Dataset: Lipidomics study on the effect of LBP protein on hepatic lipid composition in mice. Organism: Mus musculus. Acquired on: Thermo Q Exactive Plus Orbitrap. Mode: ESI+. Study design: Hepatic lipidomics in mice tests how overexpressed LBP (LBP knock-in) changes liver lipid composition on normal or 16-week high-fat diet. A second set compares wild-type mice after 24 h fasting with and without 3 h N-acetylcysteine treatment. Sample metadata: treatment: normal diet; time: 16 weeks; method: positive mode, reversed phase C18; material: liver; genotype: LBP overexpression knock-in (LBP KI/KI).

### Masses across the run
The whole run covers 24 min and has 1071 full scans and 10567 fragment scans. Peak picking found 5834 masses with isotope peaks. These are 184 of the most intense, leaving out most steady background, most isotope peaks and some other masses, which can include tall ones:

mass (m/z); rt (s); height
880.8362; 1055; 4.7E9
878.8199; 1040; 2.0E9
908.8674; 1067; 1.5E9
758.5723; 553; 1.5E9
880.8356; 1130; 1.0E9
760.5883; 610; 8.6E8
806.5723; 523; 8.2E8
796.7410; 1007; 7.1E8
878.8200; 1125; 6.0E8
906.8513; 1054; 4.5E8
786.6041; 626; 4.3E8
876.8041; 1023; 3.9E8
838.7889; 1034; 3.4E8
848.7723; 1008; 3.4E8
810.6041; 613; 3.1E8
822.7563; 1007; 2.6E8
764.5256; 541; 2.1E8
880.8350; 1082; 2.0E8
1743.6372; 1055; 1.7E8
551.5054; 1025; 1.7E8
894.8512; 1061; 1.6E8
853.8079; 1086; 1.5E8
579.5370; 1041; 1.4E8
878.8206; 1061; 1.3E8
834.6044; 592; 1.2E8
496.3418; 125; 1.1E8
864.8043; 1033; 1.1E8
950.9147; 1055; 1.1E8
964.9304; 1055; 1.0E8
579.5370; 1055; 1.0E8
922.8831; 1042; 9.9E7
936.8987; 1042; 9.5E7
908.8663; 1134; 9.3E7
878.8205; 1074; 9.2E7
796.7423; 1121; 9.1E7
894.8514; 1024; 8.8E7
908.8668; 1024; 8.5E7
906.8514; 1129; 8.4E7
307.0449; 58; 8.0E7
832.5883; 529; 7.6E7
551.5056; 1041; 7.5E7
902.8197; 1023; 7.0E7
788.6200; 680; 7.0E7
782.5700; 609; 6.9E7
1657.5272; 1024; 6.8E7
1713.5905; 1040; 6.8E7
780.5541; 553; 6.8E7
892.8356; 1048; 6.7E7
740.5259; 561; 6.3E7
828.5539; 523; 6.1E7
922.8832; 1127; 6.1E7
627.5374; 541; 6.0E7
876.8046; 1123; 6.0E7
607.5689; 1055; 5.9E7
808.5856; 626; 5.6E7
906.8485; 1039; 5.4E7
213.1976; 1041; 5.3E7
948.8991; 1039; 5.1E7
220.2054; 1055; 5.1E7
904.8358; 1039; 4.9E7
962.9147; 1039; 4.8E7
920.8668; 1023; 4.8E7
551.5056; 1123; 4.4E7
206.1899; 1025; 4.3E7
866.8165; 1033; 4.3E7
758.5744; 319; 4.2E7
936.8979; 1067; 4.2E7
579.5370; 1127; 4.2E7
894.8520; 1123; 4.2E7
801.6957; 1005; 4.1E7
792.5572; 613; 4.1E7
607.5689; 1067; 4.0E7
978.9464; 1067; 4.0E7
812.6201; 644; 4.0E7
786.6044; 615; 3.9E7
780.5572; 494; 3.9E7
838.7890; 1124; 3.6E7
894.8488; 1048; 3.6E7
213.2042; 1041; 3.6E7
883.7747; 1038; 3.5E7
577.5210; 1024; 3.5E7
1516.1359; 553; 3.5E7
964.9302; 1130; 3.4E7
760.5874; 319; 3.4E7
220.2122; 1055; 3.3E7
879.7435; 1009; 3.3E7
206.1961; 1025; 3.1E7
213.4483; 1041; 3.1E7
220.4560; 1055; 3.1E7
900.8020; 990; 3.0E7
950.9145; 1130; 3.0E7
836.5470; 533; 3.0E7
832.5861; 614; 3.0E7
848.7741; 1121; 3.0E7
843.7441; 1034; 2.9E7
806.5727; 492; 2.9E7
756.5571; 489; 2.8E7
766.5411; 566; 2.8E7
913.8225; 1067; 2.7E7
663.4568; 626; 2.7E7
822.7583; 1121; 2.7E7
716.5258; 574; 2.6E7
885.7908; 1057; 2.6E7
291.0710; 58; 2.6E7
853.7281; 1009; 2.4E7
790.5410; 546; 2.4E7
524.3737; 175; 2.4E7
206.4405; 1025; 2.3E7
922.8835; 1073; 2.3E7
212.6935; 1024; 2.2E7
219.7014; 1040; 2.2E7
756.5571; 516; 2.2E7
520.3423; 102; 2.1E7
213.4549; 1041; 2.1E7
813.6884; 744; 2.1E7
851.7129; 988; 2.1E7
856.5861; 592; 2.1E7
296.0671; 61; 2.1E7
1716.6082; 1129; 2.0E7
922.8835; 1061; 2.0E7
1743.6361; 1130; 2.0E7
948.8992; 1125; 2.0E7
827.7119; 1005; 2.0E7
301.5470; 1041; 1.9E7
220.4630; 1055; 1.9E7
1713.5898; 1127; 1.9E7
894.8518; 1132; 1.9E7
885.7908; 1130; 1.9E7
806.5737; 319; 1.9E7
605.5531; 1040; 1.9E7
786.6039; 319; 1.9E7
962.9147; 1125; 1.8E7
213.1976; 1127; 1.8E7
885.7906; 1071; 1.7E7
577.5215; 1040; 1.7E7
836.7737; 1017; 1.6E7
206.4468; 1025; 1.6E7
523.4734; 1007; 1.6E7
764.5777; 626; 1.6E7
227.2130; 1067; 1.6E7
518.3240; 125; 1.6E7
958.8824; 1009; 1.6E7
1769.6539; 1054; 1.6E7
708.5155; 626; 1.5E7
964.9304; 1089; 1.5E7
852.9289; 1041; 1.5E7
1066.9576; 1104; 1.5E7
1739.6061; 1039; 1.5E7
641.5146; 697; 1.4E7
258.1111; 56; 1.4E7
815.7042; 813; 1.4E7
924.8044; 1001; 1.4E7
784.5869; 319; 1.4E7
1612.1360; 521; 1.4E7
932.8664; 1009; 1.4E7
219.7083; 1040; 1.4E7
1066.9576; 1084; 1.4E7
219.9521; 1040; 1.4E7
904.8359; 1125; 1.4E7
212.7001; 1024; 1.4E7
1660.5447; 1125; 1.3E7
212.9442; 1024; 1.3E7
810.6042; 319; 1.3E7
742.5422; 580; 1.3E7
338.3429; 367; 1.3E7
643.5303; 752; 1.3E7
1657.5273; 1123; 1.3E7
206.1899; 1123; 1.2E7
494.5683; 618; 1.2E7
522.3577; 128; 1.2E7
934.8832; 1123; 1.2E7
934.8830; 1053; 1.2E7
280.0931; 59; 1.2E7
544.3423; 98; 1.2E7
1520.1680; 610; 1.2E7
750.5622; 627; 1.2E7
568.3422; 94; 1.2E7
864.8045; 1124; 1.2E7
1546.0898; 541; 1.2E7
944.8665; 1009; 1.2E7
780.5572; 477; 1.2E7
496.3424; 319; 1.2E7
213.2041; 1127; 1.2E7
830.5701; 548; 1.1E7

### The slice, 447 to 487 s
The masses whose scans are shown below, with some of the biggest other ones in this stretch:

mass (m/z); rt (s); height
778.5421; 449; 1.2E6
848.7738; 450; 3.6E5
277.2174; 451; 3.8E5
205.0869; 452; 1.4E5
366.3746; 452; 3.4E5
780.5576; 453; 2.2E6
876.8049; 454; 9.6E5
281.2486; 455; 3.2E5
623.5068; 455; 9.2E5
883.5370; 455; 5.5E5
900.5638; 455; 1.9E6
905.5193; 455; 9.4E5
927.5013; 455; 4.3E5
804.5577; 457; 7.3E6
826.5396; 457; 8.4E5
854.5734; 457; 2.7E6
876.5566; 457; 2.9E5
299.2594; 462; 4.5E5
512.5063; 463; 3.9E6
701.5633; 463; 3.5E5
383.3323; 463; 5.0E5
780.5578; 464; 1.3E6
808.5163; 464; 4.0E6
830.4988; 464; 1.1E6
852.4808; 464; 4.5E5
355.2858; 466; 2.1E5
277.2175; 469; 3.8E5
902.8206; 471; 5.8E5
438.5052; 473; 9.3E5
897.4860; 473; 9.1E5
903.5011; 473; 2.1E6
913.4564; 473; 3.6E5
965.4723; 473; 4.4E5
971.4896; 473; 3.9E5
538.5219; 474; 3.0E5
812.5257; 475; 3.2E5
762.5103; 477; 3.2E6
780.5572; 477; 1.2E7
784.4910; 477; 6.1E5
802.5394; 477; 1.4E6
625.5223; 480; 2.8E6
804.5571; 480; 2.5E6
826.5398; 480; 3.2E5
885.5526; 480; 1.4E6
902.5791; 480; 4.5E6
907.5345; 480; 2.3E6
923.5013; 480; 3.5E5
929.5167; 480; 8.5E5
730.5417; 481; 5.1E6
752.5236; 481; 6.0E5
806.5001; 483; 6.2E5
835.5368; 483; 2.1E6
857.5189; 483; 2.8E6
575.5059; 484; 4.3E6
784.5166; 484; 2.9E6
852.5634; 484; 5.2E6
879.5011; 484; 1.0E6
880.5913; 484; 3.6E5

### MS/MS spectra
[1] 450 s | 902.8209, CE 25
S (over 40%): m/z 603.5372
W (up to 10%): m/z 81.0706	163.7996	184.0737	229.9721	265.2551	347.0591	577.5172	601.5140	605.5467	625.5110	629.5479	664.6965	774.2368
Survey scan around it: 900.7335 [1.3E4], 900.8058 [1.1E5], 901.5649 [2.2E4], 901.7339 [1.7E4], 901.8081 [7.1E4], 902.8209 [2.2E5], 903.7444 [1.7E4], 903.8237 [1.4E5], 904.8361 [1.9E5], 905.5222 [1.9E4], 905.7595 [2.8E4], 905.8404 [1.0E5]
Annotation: triacylglycerol; TG 54:3; C57H104O6; [M+NH4]+.
Peaks: 81.0706: C6H9+ | 265.2551: C18H33O+

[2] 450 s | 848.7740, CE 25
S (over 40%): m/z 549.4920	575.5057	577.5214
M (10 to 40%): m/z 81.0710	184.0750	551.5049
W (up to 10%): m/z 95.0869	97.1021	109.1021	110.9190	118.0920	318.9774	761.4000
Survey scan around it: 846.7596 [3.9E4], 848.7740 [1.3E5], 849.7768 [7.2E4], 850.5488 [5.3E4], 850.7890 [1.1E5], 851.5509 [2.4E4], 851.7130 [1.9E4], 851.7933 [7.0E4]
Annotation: Level 3: TG 50:2 | C53H98O6 | [M+NH4]+. Sum composition; the individual chains are not resolved.
Peaks: 81.0710: C6H9+ | 95.0869: C7H11+ | 97.1021: C7H13+ | 109.1021: C8H13+ | 549.4920: C35H65O4+

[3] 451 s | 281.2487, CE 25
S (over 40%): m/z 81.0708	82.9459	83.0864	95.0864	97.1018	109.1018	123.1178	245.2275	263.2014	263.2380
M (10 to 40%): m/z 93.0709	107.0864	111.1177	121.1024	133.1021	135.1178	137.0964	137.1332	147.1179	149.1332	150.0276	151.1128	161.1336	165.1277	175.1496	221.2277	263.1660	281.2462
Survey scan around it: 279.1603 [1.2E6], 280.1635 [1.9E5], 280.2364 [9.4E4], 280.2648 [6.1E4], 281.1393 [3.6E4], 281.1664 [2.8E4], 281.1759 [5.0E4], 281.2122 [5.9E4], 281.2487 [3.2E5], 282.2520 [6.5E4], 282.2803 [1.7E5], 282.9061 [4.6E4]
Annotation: The ion is C18H33O2+.
Peaks: 81.0708: C6H9+ | 83.0864: C6H11+ | 93.0709: C7H9+ | 95.0864: C7H11+ | 97.1018: C7H13+ | 107.0864: C8H11+ | 109.1018: C8H13+ | 111.1177: C8H15+ | 121.1024: C9H13+ | 123.1178: C9H15+ | 133.1021: C10H13+ | 135.1178: C10H15+ | 137.0964: C9H13O+ | 137.1332: C10H17+ | 147.1179: C11H15+ | 149.1332: C11H17+ | 151.1128: C10H15O+ | 221.2277: C16H29+ loss of C2H4O2 | 245.2275: C18H29+ loss of 2 H2O

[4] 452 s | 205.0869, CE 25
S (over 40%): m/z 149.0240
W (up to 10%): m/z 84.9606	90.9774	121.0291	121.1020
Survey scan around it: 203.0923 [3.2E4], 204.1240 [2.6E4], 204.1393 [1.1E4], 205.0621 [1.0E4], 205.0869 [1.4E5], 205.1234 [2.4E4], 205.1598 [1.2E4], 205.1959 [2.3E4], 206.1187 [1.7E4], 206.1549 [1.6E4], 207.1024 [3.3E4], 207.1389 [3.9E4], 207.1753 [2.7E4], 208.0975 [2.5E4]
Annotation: The ion is C12H13O3+.
Peaks: 149.0240: C8H5O3+ loss of C4H8
Candidates for C12H14O4 [M+H-H2O]+, with the chance of each: Diethyl phthalate, CCOC(=O)c1ccccc1C(=O)OCC, p=0.27 | Monobutyl phthalate, CCCCOC(=O)c1ccccc1C(=O)O, p=0.03 | other, p=0.70

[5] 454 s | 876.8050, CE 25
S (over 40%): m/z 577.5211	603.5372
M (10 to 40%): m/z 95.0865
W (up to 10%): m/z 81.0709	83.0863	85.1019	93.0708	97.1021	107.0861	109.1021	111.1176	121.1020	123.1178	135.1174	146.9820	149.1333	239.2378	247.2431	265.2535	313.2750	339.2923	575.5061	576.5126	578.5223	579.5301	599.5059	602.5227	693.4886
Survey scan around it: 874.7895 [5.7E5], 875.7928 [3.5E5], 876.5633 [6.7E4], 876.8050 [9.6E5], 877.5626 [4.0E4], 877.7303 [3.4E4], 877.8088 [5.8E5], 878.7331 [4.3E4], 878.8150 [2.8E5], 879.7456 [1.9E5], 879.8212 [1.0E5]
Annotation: Level 3: TG 52:2 | C55H102O6 | [M+NH4]+.
Peaks: 81.0709: C6H9+ | 83.0863: C6H11+ | 95.0865: C7H11+ | 97.1021: C7H13+ | 109.1021: C8H13+ | 121.1020: C9H13+ | 135.1174: C10H15+

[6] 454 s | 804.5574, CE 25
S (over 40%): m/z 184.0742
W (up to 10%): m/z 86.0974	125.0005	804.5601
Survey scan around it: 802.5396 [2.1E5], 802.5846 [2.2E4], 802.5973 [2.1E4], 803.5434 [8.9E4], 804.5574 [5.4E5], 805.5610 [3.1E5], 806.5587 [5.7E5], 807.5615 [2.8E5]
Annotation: Likely formula C46H78NO8P ([M+H]+, ion C46H79NO8P+).
Peaks: 86.0974: C5H12N+ | 184.0742: C5H15NO4P+ | 804.5601: C46H79NO8P+ precursor

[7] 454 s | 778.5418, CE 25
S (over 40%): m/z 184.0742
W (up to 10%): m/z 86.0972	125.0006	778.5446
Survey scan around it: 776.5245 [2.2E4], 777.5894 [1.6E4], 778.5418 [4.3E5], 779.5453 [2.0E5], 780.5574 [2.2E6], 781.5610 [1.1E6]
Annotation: Likely formula C44H76NO8P ([M+H]+, ion C44H77NO8P+).
Peaks: 184.0742: C5H15NO4P+ | 778.5446: C44H77NO8P+ precursor

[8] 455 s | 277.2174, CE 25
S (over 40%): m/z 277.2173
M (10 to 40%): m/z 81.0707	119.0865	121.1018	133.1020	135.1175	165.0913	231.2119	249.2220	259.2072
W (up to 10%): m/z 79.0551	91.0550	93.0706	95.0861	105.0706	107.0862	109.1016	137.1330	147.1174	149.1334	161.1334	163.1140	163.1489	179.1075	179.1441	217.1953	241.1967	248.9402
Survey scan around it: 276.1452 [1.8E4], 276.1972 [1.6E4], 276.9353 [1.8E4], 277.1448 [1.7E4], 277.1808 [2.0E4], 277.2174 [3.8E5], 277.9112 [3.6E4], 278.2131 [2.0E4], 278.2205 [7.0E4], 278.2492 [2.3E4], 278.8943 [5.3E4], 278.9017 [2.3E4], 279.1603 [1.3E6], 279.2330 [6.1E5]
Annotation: The ion is C18H29O2+.
Peaks: 79.0551: C6H7+ | 81.0707: C6H9+ | 91.0550: C7H7+ | 93.0706: C7H9+ | 95.0861: C7H11+ | 105.0706: C8H9+ | 107.0862: C8H11+ | 109.1016: C8H13+ | 119.0865: C9H11+ | 121.1018: C9H13+ | 133.1020: C10H13+ | 135.1175: C10H15+ | 137.1330: C10H17+ | 147.1174: C11H15+ | 149.1334: C11H17+ | 161.1334: C12H17+ | 163.1140: C11H15O+ | 163.1489: C12H19+ | 179.1075: C11H15O2+ loss of C7H14 | 179.1441: C12H19O+ loss of C6H10O | 231.2119: C17H27+ loss of CH2O2 | 241.1967: C18H25+ loss of 2 H2O | 259.2072: C18H27O+ loss of H2O | 277.2173: C18H29O2+ precursor

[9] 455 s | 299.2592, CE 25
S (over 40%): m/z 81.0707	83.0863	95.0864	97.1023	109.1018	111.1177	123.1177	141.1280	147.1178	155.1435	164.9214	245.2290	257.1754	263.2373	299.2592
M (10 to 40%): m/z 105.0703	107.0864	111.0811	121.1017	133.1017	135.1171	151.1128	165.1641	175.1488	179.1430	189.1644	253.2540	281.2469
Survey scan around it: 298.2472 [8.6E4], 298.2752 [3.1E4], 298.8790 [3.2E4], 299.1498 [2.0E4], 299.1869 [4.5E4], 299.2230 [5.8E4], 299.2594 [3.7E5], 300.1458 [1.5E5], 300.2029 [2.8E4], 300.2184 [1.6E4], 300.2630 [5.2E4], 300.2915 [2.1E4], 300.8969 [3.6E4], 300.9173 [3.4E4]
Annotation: The ion is C18H35O3+.
Peaks: 81.0707: C6H9+ | 83.0863: C6H11+ | 95.0864: C7H11+ | 97.1023: C7H13+ | 105.0703: C8H9+ | 107.0864: C8H11+ | 109.1018: C8H13+ | 111.0811: C7H11O+ | 111.1177: C8H15+ | 121.1017: C9H13+ | 123.1177: C9H15+ | 133.1017: C10H13+ | 135.1171: C10H15+ | 141.1280: C9H17O+ | 147.1178: C11H15+ | 151.1128: C10H15O+ | 155.1435: C10H19O+ | 245.2290: C18H29+ loss of 3 H2O | 253.2540: C17H33O+ loss of CH2O2 | 299.2592: C18H35O3+ precursor

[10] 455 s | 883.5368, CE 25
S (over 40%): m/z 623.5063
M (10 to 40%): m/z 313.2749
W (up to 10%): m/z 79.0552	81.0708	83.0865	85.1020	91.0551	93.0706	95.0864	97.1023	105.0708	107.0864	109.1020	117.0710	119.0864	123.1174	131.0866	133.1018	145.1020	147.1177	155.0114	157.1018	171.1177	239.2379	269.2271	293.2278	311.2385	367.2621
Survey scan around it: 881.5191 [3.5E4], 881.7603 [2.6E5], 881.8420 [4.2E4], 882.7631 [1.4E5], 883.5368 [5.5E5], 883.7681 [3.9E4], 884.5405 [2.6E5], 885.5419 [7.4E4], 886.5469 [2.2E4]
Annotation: Lipid PI 38:6 (C47H79O13P, [M+H]+); chains and positions are not fixed.
Peaks: 79.0552: C6H7+ | 81.0708: C6H9+ | 85.1020: C6H13+ | 91.0551: C7H7+ | 93.0706: C7H9+ | 95.0864: C7H11+ | 105.0708: C8H9+ | 109.1020: C8H13+ | 131.0866: C10H11+

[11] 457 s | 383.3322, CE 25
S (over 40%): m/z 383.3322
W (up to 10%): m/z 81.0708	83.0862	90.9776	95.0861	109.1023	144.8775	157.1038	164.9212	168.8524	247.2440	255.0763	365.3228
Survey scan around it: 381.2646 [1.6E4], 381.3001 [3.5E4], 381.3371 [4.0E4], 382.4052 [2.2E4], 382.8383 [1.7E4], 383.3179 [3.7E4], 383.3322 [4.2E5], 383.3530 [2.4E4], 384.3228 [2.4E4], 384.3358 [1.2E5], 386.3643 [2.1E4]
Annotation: The ion is C27H43O+. Class: Steroids and steroid derivatives.
Peaks: 81.0708: C6H9+ | 83.0862: C6H11+ | 95.0861: C7H11+ | 109.1023: C8H13+ | 247.2440: C18H31+ | 365.3228: C27H41+ loss of H2O | 383.3322: C27H43O+ precursor
Candidates, with the chance of each: 3,5-cholestadien-7-one, CC(C)CCCC(C)C1CCC2C3C(=O)C=C4C=CCCC4(C)C3CCC12C as [M+H]+, p=0.21 | CC(C)CCCC(C)C1CCC2C3=CC=C4CC(=O)CCC4(C)C3CCC21C as [M+H]+, p=0.12 | 7-Oxocholesterol, CC(C)CCCC(C)C1CCC2C3C(=O)C=C4CC(O)CCC4(C)C3CCC12C as [M+H-H2O]+, p=0.06 | CC(C)CCCC(C)C1CCC2C3C(C=O)=C4C=CCCC4(C)C3CCC12C as [M+H]+, p=0.05 | CC(C)CCCC(C)C1CCC2C3CC(=O)C4=CC=CCC4(C)C3CCC12C as [M+H]+, p=0.03 | other, p=0.53

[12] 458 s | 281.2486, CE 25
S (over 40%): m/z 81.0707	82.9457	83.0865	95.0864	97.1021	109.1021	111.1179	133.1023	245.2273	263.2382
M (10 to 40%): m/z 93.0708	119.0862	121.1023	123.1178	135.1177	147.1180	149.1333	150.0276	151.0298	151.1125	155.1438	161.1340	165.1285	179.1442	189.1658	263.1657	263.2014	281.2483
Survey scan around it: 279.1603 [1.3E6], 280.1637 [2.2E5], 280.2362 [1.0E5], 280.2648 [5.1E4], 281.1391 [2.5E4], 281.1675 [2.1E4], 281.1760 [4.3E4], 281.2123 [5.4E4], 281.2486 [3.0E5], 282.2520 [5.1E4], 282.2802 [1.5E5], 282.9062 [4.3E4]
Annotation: The ion is C18H33O2+.
Peaks: 81.0707: C6H9+ | 83.0865: C6H11+ | 93.0708: C7H9+ | 95.0864: C7H11+ | 97.1021: C7H13+ | 109.1021: C8H13+ | 111.1179: C8H15+ | 119.0862: C9H11+ | 121.1023: C9H13+ | 123.1178: C9H15+ | 133.1023: C10H13+ | 135.1177: C10H15+ | 147.1180: C11H15+ | 149.1333: C11H17+ | 151.1125: C10H15O+ | 155.1438: C10H19O+ | 165.1285: C11H17O+ | 179.1442: C12H19O+ | 281.2483: C18H33O2+ precursor

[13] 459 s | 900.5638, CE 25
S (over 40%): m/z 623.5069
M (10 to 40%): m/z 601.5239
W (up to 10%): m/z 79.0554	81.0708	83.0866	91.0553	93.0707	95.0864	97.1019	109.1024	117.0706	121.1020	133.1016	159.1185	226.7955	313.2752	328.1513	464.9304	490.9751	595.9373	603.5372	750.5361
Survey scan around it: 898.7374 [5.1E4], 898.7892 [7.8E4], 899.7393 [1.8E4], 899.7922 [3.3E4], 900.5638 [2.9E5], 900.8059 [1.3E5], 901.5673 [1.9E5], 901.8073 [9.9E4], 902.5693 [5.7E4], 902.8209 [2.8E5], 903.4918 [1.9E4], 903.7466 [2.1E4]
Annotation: Comes out with scan 10, and the two masses fit one molecule, C47H79O13P, as [M+H]+ there and [M+NH4]+ here. phosphatidylinositol; PI 38:6; C47H79O13P; [M+NH4]+.
Peaks: 81.0708: C6H9+ | 83.0866: C6H11+ | 91.0553: C7H7+ | 93.0707: C7H9+ | 95.0864: C7H11+ | 109.1024: C8H13+ | 601.5239: C39H69O4+

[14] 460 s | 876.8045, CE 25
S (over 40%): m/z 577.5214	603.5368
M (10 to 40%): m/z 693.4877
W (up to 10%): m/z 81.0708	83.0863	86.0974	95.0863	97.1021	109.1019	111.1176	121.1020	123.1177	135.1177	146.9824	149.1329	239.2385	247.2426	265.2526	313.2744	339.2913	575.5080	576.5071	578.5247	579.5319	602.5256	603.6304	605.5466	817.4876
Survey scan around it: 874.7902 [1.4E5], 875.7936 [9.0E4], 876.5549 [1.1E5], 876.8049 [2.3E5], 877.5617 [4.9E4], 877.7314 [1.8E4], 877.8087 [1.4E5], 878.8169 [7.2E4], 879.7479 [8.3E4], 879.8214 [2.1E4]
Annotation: [M+NH4]+ of TG 52:2, C55H102O6 (rule-based lipid annotation). Only the total of carbons and double bonds is known.
Peaks: 95.0863: C7H11+

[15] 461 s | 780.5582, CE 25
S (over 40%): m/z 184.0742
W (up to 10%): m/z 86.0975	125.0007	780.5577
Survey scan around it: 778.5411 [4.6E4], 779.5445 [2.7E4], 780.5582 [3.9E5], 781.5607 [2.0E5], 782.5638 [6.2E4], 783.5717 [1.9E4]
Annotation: Likely formula C44H78NO8P ([M+H]+, ion C44H79NO8P+). Class: Glycerophospholipids.
Peaks: 86.0975: C5H12N+ | 184.0742: C5H15NO4P+ | 780.5577: C44H79NO8P+ precursor

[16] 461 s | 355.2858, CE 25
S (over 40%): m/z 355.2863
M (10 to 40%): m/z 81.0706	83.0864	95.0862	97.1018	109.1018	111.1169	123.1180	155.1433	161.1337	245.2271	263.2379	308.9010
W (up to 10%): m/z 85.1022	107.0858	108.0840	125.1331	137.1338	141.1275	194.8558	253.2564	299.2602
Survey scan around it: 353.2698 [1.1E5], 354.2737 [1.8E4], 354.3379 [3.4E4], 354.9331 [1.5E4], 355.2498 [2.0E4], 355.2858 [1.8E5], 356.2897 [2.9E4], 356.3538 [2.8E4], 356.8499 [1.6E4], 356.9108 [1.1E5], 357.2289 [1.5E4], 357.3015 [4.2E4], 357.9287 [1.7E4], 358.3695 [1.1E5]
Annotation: The ion is C21H39O4+.
Peaks: 81.0706: C6H9+ | 83.0864: C6H11+ | 85.1022: C6H13+ | 95.0862: C7H11+ | 97.1018: C7H13+ | 107.0858: C8H11+ | 109.1018: C8H13+ | 111.1169: C8H15+ | 123.1180: C9H15+ | 125.1331: C9H17+ | 137.1338: C10H17+ | 161.1337: C12H17+ | 299.2602: C18H35O3+ loss of C3H4O | 355.2863: C21H39O4+ precursor

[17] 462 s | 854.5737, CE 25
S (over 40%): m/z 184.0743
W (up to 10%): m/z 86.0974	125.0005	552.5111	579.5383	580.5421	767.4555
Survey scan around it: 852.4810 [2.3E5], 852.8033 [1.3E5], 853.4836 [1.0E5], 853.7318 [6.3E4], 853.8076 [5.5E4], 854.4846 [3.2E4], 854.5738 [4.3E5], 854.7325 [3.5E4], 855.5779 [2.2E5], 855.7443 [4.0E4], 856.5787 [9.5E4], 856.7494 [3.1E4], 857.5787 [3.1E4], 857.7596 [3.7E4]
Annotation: Lipid: PC 42:10 (C50H80NO8P, [M+H]+).
Peaks: 86.0974: C5H12N+ | 184.0743: C5H15NO4P+

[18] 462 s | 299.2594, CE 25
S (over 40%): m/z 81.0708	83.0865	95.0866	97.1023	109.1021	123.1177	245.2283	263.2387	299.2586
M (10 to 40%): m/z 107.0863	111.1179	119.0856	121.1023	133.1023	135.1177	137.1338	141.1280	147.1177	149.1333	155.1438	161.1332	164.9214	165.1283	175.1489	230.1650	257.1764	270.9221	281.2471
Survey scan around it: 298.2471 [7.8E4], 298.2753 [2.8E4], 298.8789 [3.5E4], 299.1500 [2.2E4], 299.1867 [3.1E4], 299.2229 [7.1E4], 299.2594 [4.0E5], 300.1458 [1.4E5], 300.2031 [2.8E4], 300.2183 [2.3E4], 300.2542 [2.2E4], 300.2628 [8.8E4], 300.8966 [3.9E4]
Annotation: The ion is C18H35O3+.
Peaks: 81.0708: C6H9+ | 83.0865: C6H11+ | 95.0866: C7H11+ | 97.1023: C7H13+ | 107.0863: C8H11+ | 109.1021: C8H13+ | 111.1179: C8H15+ | 119.0856: C9H11+ | 121.1023: C9H13+ | 123.1177: C9H15+ | 133.1023: C10H13+ | 135.1177: C10H15+ | 137.1338: C10H17+ | 141.1280: C9H17O+ | 147.1177: C11H15+ | 149.1333: C11H17+ | 155.1438: C10H19O+ | 161.1332: C12H17+ | 245.2283: C18H29+ loss of 3 H2O | 263.2387: C18H31O+ loss of 2 H2O | 299.2586: C18H35O3+ precursor

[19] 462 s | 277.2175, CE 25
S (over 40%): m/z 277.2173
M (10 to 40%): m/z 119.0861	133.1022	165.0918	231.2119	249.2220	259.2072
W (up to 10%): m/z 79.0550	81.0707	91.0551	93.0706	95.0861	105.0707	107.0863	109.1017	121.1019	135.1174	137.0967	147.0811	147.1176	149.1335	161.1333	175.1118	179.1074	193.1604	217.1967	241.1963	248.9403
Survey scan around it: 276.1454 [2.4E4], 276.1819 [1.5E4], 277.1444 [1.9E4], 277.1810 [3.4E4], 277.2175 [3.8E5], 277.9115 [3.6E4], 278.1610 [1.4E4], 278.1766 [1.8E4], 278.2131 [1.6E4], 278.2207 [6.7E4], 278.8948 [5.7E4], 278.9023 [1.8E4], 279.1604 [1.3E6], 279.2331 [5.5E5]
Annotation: The ion is C18H29O2+.
Peaks: 79.0550: C6H7+ | 81.0707: C6H9+ | 91.0551: C7H7+ | 93.0706: C7H9+ | 95.0861: C7H11+ | 105.0707: C8H9+ | 107.0863: C8H11+ | 109.1017: C8H13+ | 119.0861: C9H11+ | 121.1019: C9H13+ | 133.1022: C10H13+ | 135.1174: C10H15+ | 137.0967: C9H13O+ | 147.0811: C10H11O+ | 147.1176: C11H15+ | 149.1335: C11H17+ | 161.1333: C12H17+ | 165.0918: C10H13O2+ | 179.1074: C11H15O2+ loss of C7H14 | 193.1604: C13H21O+ loss of C5H8O | 217.1967: C16H25+ loss of C2H4O2 | 231.2119: C17H27+ loss of CH2O2 | 241.1963: C18H25+ loss of 2 H2O | 259.2072: C18H27O+ loss of H2O | 277.2173: C18H29O2+ precursor

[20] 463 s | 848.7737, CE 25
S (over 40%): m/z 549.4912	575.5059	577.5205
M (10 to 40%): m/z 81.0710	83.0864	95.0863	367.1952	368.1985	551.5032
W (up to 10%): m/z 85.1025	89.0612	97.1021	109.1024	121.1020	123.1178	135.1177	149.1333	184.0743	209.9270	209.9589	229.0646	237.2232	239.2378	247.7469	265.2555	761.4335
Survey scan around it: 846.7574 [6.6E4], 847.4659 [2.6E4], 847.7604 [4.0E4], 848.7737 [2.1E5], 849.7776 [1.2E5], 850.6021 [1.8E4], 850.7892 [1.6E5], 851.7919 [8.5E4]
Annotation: Lipid: TG 50:2 (C53H98O6, [M+NH4]+).
Peaks: 81.0710: C6H9+ | 83.0864: C6H11+ | 85.1025: C6H13+ | 95.0863: C7H11+ | 97.1021: C7H13+ | 109.1024: C8H13+ | 121.1020: C9H13+ | 123.1178: C9H15+ | 135.1177: C10H15+ | 149.1333: C11H17+ | 237.2232: C16H29O+ | 265.2555: C18H33O+ | 549.4912: C35H65O4+

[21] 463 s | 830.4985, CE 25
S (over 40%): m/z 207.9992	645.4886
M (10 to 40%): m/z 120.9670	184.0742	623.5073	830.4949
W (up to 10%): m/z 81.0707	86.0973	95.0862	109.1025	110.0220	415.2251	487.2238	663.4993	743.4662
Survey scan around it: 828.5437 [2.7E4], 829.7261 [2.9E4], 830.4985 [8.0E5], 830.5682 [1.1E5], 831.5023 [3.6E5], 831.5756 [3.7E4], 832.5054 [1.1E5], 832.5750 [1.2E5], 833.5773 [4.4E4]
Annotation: Likely formula C44H74NO10P ([M+Na]+, ion C44H74NNaO10P+).
Peaks: 110.0220: C3H5NNaO2+ | 207.9992: C3H8NNaO6P+ | 830.4949: C44H74NNaO10P+ precursor

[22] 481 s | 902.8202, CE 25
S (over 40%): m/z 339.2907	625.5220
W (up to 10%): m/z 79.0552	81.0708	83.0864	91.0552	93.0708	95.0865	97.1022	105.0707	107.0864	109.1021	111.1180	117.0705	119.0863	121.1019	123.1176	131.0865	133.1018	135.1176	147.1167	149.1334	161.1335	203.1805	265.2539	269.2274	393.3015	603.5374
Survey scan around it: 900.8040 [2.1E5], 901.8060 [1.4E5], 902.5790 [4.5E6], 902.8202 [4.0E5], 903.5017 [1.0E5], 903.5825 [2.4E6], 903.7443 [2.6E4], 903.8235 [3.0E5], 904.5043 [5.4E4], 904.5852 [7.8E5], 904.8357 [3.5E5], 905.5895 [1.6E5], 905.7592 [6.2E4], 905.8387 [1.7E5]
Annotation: Tentative composition C57H108NO6+. The spectrum may be mixed.

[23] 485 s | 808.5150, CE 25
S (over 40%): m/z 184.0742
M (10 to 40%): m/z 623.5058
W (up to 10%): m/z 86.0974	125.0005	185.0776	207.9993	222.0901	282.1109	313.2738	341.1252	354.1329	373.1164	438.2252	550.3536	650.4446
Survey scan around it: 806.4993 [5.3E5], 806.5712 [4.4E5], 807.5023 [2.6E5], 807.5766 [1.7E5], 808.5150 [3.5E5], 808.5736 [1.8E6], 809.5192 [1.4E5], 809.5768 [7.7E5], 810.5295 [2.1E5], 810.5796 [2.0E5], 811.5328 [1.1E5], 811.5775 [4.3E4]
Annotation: This mass peaks at the same time as that of scan 21, and together they fit one molecule, C44H74NO10P, as [M+Na]+ there and [M+H]+ here. Lipid PS 38:6 (C44H74NO10P, [M+H]+); chains and positions are not fixed.
Peaks: 86.0974: C5H12N+ | 184.0742: C5H15NO4P+ | 222.0901: C8H17NO4P+

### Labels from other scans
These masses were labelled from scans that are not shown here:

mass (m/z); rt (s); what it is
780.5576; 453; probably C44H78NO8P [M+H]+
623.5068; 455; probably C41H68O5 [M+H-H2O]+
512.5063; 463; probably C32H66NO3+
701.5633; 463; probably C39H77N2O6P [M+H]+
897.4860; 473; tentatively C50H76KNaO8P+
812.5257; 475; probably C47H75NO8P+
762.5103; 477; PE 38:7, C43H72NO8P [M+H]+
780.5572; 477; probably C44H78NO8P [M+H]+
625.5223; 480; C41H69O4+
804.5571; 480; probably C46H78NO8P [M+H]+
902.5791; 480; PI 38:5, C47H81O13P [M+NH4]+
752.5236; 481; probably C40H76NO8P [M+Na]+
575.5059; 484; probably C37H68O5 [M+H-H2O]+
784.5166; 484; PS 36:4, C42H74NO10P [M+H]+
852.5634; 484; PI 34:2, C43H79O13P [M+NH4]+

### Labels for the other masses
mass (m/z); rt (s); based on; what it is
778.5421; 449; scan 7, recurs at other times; probably C44H76NO8P [M+H]+ (perhaps background, or a peak's tail)
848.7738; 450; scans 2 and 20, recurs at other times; TG 50:2, C53H98O6 [M+NH4]+ (perhaps background, or a peak's tail)
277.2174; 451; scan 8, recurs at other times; C18H29O2+ (perhaps background, or a peak's tail)
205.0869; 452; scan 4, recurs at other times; C12H13O3+ (perhaps background, or a peak's tail)
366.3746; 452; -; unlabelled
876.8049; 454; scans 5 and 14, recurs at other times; TG 52:2, C55H102O6 [M+NH4]+ (perhaps background, or a peak's tail)
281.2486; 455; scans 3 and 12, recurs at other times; C18H33O2+ (perhaps background, or a peak's tail)
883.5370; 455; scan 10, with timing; probably [M+H]+ of the molecule that gives 900.5638 (PI 38:6)
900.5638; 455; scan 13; PI 38:6, C47H79O13P [M+NH4]+
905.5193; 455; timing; probably [M+Na]+ of the molecule that gives 900.5638 (PI 38:6)
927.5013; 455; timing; probably [M+2Na-H]+ of the molecule that gives 900.5638 (PI 38:6)
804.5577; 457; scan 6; probably C46H78NO8P [M+H]+
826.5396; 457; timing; probably [M+Na]+ of the molecule that gives 804.5577 (C46H78NO8P)
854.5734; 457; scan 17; PC 42:10, C50H80NO8P [M+H]+
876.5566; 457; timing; probably [M+Na]+ of the molecule that gives 854.5734 (PC 42:10)
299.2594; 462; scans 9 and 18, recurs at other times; C18H35O3+ (perhaps background, or a peak's tail)
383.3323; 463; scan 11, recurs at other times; C27H43O+ (perhaps background, or a peak's tail)
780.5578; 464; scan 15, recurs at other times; probably C44H78NO8P [M+H]+ (perhaps background, or a peak's tail)
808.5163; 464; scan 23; PS 38:6, C44H74NO10P [M+H]+
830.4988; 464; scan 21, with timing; probably [M+Na]+ of the molecule that gives 808.5163 (PS 38:6)
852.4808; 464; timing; probably [M+2Na-H]+ of the molecule that gives 808.5163 (PS 38:6)
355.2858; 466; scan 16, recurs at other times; C21H39O4+ (perhaps background, or a peak's tail)
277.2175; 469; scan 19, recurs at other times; C18H29O2+ (perhaps background, or a peak's tail)
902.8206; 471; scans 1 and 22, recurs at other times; TG 54:3, C57H104O6 [M+NH4]+ (perhaps background, or a peak's tail)
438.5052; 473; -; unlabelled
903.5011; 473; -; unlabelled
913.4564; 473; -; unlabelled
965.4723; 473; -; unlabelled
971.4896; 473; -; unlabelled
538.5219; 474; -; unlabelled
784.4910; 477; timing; probably [M+Na]+ of the molecule that gives 762.5103 (PE 38:7)
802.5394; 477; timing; probably [M+Na]+ of the molecule that gives 780.5572 (C44H78NO8P)
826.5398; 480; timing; probably [M+Na]+ of the molecule that gives 804.5571 (C46H78NO8P)
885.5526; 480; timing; probably [M+H]+ of the molecule that gives 902.5791 (PI 38:5)
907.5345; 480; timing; probably [M+Na]+ of the molecule that gives 902.5791 (PI 38:5)
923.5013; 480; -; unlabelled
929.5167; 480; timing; probably [M+2Na-H]+ of the molecule that gives 902.5791 (PI 38:5)
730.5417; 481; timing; probably [M+H]+ of the molecule that gives 752.5236 (C40H76NO8P)
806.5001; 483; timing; probably [M+Na]+ of the molecule that gives 784.5166 (PS 36:4)
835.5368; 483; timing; probably [M+H]+ of the molecule that gives 852.5634 (PI 34:2)
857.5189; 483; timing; probably [M+Na]+ of the molecule that gives 852.5634 (PI 34:2)
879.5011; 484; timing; probably [M+2Na-H]+ of the molecule that gives 852.5634 (PI 34:2)
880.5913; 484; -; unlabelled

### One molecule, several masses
- At 455 s, 4 masses probably come from one molecule, PI 38:6 (C47H79O13P): 900.5638 [M+NH4]+, 883.5370 [M+H]+, 905.5193 [M+Na]+ and 927.5013 [M+2Na-H]+.
- At 457 s, 2 masses probably come from one molecule, PC 42:10 (C50H80NO8P): 854.5734 [M+H]+ and 876.5566 [M+Na]+.
- At 457 s, 2 masses probably come from one molecule, C46H78NO8P: 804.5577 [M+H]+ and 826.5396 [M+Na]+.
- At 464 s, 3 masses probably come from one molecule, PS 38:6 (C44H74NO10P): 808.5163 [M+H]+, 830.4988 [M+Na]+ and 852.4808 [M+2Na-H]+.
- At 477 s, 2 masses probably come from one molecule, PE 38:7 (C43H72NO8P): 762.5103 [M+H]+ and 784.4910 [M+Na]+.
- At 477 s, 2 masses probably come from one molecule, C44H78NO8P: 780.5572 [M+H]+ and 802.5394 [M+Na]+.
- At 480 s, 4 masses probably come from one molecule, PI 38:5 (C47H81O13P): 902.5791 [M+NH4]+, 885.5526 [M+H]+, 907.5345 [M+Na]+ and 929.5167 [M+2Na-H]+.
- At 480 s, 2 masses probably come from one molecule, C46H78NO8P: 804.5571 [M+H]+ and 826.5398 [M+Na]+.
- At 481 s, 2 masses probably come from one molecule, C40H76NO8P: 752.5236 [M+Na]+ and 730.5417 [M+H]+.
- At 484 s, 4 masses probably come from one molecule, PI 34:2 (C43H79O13P): 852.5634 [M+NH4]+, 835.5368 [M+H]+, 857.5189 [M+Na]+ and 879.5011 [M+2Na-H]+.
- At 484 s, 2 masses probably come from one molecule, PS 36:4 (C42H74NO10P): 784.5166 [M+H]+ and 806.5001 [M+Na]+.